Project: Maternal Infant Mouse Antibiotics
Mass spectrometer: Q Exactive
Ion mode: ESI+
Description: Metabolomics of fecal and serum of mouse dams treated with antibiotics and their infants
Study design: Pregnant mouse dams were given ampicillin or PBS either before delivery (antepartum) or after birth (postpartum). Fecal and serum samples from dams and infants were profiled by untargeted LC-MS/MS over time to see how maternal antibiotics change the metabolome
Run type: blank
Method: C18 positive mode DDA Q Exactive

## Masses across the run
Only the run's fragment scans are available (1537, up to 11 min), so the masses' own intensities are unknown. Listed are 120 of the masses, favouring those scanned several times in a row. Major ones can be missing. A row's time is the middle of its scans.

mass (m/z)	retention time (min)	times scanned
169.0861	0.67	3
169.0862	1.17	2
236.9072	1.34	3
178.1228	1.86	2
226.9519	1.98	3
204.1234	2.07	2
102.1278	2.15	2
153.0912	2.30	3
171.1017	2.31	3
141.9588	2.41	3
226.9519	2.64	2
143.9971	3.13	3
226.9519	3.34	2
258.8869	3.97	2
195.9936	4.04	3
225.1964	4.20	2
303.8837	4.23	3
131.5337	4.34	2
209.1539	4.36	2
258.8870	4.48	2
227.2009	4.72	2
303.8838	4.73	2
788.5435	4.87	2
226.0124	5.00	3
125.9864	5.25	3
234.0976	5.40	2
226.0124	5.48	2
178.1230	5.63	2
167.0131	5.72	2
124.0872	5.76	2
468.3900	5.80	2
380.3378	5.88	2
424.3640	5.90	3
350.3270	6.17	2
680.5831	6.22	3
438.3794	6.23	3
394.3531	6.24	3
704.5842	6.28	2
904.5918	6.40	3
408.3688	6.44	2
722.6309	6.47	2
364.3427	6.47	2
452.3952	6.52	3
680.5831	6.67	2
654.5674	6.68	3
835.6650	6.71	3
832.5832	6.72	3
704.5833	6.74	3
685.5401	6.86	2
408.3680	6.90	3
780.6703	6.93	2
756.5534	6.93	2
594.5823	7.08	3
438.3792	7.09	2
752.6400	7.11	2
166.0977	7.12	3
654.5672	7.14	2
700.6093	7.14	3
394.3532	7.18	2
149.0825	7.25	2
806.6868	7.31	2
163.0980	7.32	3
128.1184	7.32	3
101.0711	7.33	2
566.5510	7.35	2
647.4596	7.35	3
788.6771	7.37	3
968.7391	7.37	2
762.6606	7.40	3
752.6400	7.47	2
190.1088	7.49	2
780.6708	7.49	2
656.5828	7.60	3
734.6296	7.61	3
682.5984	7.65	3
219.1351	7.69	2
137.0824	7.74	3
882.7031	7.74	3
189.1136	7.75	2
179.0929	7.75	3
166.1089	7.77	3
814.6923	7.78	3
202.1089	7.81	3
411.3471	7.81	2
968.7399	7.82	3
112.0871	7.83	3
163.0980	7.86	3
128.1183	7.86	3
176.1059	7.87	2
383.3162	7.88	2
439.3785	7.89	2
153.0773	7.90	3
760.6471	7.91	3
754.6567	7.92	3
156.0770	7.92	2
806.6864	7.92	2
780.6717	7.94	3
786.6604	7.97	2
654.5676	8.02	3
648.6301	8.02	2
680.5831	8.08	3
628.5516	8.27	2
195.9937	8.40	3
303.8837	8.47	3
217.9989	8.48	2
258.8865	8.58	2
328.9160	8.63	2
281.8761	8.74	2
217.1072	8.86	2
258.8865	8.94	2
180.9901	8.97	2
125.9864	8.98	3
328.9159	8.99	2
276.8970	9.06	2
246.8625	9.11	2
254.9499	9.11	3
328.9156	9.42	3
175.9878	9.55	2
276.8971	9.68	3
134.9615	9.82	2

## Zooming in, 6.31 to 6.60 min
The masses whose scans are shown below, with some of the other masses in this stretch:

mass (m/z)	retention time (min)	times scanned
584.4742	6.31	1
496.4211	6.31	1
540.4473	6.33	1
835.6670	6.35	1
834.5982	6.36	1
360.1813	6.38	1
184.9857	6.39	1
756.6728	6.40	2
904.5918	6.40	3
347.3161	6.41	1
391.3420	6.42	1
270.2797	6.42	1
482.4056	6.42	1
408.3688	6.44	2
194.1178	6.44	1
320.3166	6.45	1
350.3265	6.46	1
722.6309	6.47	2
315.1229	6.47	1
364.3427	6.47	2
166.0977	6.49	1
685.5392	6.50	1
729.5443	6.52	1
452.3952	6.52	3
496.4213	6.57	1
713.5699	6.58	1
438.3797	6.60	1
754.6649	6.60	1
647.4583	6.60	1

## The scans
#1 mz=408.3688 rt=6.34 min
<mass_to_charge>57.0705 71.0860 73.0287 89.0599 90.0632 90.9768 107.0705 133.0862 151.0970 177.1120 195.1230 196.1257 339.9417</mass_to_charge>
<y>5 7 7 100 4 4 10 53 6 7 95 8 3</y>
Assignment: Assigned ions: 195.1230 C8H19O5+, 151.0970 C6H15O4+, 107.0705 C4H11O3+, 73.0287 C3H5O2+, 71.0860 C5H11+, 57.0705 C4H9+. [M+NH4]+ of C22H46O5; a weak lead is 2-[2-[2-(2-tetradecoxyethoxy)ethoxy]ethoxy]ethanol, CCCCCCCCCCCCCCOCCOCCOCCOCCO or something close to it.

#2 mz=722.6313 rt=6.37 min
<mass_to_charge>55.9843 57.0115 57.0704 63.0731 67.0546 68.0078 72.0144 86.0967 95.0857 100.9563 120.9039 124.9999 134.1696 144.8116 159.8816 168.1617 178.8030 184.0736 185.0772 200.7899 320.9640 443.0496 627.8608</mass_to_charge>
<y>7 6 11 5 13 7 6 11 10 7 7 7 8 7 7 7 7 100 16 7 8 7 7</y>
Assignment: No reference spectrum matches. No formula scored well. Low-mass fragments fit 95.0857 C7H11+, 86.0967 C5H12N+, 67.0546 C5H7+, 57.0704 C4H9+.

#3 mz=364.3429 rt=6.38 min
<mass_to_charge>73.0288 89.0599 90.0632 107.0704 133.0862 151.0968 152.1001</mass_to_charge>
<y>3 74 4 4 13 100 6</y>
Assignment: [M+NH4]+ of C20H42O4; a weak lead is 2-[2-(2-tetradecoxyethoxy)ethoxy]ethanol, CCCCCCCCCCCCCCOCCOCCOCCO or something close to it.

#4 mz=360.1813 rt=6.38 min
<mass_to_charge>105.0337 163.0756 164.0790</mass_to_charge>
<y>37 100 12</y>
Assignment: Tentatively Di(propylene glycol) dibenzoate, CC(COCC(C)OC(=O)c1ccccc1)OC(=O)c1ccccc1 (C20H22O5, [M+NH4]+). Class: Benzene and substituted derivatives.
Structure candidates for C20H22O5 [M+NH4]+, most likely first:
  63% Di(propylene glycol) dibenzoate, CC(COCC(C)OC(=O)c1ccccc1)OC(=O)c1ccccc1
  14% 2-(2-benzoyloxypropoxy)propyl benzoate, CC(COC(=O)c1ccccc1)OCC(C)OC(=O)c1ccccc1
  6% 2-(1-benzoyloxypropan-2-yloxy)propyl benzoate, CC(COC(=O)c1ccccc1)OC(C)COC(=O)c1ccccc1
  4% 3-(3-benzoyloxypropoxy)propyl benzoate, O=C(OCCCOCCCOC(=O)c1ccccc1)c1ccccc1
  13% other

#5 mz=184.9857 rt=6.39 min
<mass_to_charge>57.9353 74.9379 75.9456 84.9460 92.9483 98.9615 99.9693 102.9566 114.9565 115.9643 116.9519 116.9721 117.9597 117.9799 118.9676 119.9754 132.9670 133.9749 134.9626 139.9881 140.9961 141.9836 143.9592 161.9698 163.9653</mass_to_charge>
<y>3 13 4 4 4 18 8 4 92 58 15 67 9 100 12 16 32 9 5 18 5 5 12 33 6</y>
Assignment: Likely inorganic or metal-containing ion.

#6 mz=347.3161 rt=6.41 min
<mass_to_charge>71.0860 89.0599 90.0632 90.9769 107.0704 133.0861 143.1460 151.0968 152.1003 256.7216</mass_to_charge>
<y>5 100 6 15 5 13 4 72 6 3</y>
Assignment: Elutes with scan 3, and the two masses fit one molecule, C20H42O4, as [M+NH4]+ there and [M+H]+ here. Likely 2-[2-(2-tetradecoxyethoxy)ethoxy]ethanol, CCCCCCCCCCCCCCOCCOCCOCCO or a close isomer (C20H42O4, [M+H]+).

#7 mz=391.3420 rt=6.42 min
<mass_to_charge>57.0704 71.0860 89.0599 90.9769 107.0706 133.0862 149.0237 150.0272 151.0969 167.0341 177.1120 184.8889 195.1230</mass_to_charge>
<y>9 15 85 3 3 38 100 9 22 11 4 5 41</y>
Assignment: Elutes with scan 1, and together they fit one molecule, C22H46O5, as [M+NH4]+ there and [M+H]+ here. So this ion is probably C22H47O5+.

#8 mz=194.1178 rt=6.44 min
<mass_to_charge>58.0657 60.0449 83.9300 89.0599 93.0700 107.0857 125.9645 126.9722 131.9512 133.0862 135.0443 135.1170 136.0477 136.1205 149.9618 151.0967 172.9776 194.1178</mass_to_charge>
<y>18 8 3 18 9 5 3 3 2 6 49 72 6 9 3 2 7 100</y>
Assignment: Best ion formula, uncertain: C11H16NO2+.

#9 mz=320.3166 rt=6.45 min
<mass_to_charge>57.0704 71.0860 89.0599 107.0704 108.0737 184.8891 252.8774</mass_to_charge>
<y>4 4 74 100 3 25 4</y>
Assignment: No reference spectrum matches. No formula scored well. Low-mass fragments fit 107.0704 C4H11O3+, 89.0599 C4H9O2+. Possible markers: 89.0599 (polyethylene glycol unit).

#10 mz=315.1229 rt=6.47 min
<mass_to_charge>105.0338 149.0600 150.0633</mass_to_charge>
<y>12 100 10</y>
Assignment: Assigned product ions: 149.0600 C9H9O2+, 105.0338 C7H5O+. Likely Diethylene glycol dibenzoate, O=C(OCCOCCOC(=O)c1ccccc1)c1ccccc1 (C18H18O5, [M+H]+).
Structure candidates for C18H18O5 [M+H]+, most likely first:
  84% Diethylene glycol dibenzoate, O=C(OCCOCCOC(=O)c1ccccc1)c1ccccc1
  16% other

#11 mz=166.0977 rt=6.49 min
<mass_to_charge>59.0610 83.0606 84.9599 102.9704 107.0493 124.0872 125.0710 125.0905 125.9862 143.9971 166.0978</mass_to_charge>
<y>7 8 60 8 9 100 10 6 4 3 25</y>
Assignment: C8H12N3O+; most likely C8H11N3O as [M+H]+. No structure assigned.
Structure candidates for C8H11N3O [M+H]+, most likely first:
  8% N-(2,4-diaminophenyl)acetamide, CC(=O)Nc1ccc(N)cc1N
  5% CC(=O)Nc1cnc(C)nc1C (in silico)
  3% N-(2,5-dimethylpyrimidin-4-yl)acetamide, CC(=O)Nc1nc(C)ncc1C (in silico)
  84% other

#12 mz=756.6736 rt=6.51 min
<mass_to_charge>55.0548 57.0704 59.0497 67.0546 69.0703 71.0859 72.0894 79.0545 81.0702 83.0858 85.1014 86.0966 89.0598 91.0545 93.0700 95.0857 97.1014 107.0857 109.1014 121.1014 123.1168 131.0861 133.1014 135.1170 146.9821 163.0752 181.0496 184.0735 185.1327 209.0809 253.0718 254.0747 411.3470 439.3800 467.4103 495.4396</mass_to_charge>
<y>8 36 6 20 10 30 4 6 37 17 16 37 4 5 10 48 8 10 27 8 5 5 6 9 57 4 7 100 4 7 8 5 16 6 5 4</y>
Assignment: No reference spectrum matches. No formula scored well. Low-mass fragments fit 95.0857 C7H11+, 86.0966 C5H12N+, 81.0702 C6H9+, 71.0859 C5H11+, 57.0704 C4H9+.

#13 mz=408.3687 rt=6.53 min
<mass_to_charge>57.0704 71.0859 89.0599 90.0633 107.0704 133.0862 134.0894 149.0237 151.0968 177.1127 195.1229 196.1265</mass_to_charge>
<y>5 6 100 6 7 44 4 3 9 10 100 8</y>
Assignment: [M+NH4]+ of C22H46O5; a weak lead is 2-[2-[2-(2-tetradecoxyethoxy)ethoxy]ethoxy]ethanol, CCCCCCCCCCCCCCOCCOCCOCCOCCO or something close to it.

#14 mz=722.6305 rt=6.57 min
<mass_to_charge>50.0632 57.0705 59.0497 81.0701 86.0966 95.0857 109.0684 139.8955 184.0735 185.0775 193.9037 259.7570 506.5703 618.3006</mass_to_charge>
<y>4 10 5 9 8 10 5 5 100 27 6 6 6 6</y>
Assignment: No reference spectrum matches. No formula scored well. Low-mass fragments fit 95.0857 C7H11+, 86.0966 C5H12N+, 81.0701 C6H9+, 57.0705 C4H9+.

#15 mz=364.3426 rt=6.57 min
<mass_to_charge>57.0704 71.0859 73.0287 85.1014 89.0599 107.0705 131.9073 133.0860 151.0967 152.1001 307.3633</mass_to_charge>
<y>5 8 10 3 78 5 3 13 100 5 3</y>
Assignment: Comes out with scan 6, and together they fit one molecule, C20H42O4, as [M+H]+ there and [M+NH4]+ here. Fragment formulas: 151.0967 C6H15O4+, 107.0705 C4H11O3+, 73.0287 C3H5O2+, 71.0859 C5H11+, 57.0704 C4H9+. [M+NH4]+ of C20H42O4; a weak lead is 2-[2-(2-tetradecoxyethoxy)ethoxy]ethanol, CCCCCCCCCCCCCCOCCOCCOCCO or something close to it.

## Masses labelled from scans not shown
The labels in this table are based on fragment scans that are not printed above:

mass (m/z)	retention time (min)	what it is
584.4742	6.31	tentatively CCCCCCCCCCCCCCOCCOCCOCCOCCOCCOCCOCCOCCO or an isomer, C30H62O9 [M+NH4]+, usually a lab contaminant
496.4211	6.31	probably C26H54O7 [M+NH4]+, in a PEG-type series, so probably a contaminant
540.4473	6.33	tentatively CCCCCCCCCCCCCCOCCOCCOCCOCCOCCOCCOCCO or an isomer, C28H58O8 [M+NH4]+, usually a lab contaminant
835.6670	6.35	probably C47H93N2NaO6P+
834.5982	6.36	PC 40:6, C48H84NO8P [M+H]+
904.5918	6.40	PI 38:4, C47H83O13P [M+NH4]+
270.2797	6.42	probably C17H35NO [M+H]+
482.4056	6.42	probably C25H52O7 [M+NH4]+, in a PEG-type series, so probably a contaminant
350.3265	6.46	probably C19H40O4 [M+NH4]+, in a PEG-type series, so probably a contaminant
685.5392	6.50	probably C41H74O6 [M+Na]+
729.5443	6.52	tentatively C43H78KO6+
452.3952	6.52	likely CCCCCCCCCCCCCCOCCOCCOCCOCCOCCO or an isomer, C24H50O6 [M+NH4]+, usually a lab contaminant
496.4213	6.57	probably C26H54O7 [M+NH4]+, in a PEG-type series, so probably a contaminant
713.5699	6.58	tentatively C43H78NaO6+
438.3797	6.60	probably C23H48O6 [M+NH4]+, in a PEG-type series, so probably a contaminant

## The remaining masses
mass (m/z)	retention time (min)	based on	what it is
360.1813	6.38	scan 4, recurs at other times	tentatively Di(propylene glycol) dibenzoate, C20H22O5 [M+NH4]+, usually a lab contaminant (perhaps background, or a peak's tail)
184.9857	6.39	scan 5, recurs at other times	probably an inorganic or metal-containing ion (perhaps background, or a peak's tail)
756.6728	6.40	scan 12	unknown
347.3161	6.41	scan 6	likely 2-[2-(2-tetradecoxyethoxy)ethoxy]ethanol or an isomer, C20H42O4 [M+H]+, usually a lab contaminant
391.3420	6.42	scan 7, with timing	probably [M+H]+ of the molecule that gives 408.3688 (C22H46O5), usually a lab contaminant
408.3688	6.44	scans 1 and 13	tentatively 2-[2-[2-(2-tetradecoxyethoxy)ethoxy]ethoxy]ethanol or an isomer, C22H46O5 [M+NH4]+, usually a lab contaminant
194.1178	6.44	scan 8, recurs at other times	tentatively C11H16NO2+ (perhaps background, or a peak's tail)
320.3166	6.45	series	likely a PEG-type polymer or detergent, in a series 44.026 Da apart in neutral mass
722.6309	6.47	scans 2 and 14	unknown
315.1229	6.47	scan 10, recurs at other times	likely Diethylene glycol dibenzoate, C18H18O5 [M+H]+, usually a lab contaminant (perhaps background, or a peak's tail)
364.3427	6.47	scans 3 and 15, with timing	probably [M+NH4]+ of the molecule that gives 347.3161 (likely 2-[2-(2-tetradecoxyethoxy)ethoxy]ethanol or an isomer), usually a lab contaminant
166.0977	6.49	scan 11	probably C8H11N3O [M+H]+
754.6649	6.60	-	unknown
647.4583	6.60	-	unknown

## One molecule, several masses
- At 6.41 min, 2 masses probably come from one molecule, likely 2-[2-(2-tetradecoxyethoxy)ethoxy]ethanol or an isomer (C20H42O4), usually a lab contaminant: 347.3161 [M+H]+ and 364.3427 [M+NH4]+.
- At 6.44 min, 2 masses probably come from one molecule, tentatively 2-[2-[2-(2-tetradecoxyethoxy)ethoxy]ethoxy]ethanol or an isomer (C22H46O5), usually a lab contaminant: 408.3688 [M+NH4]+ and 391.3420 [M+H]+.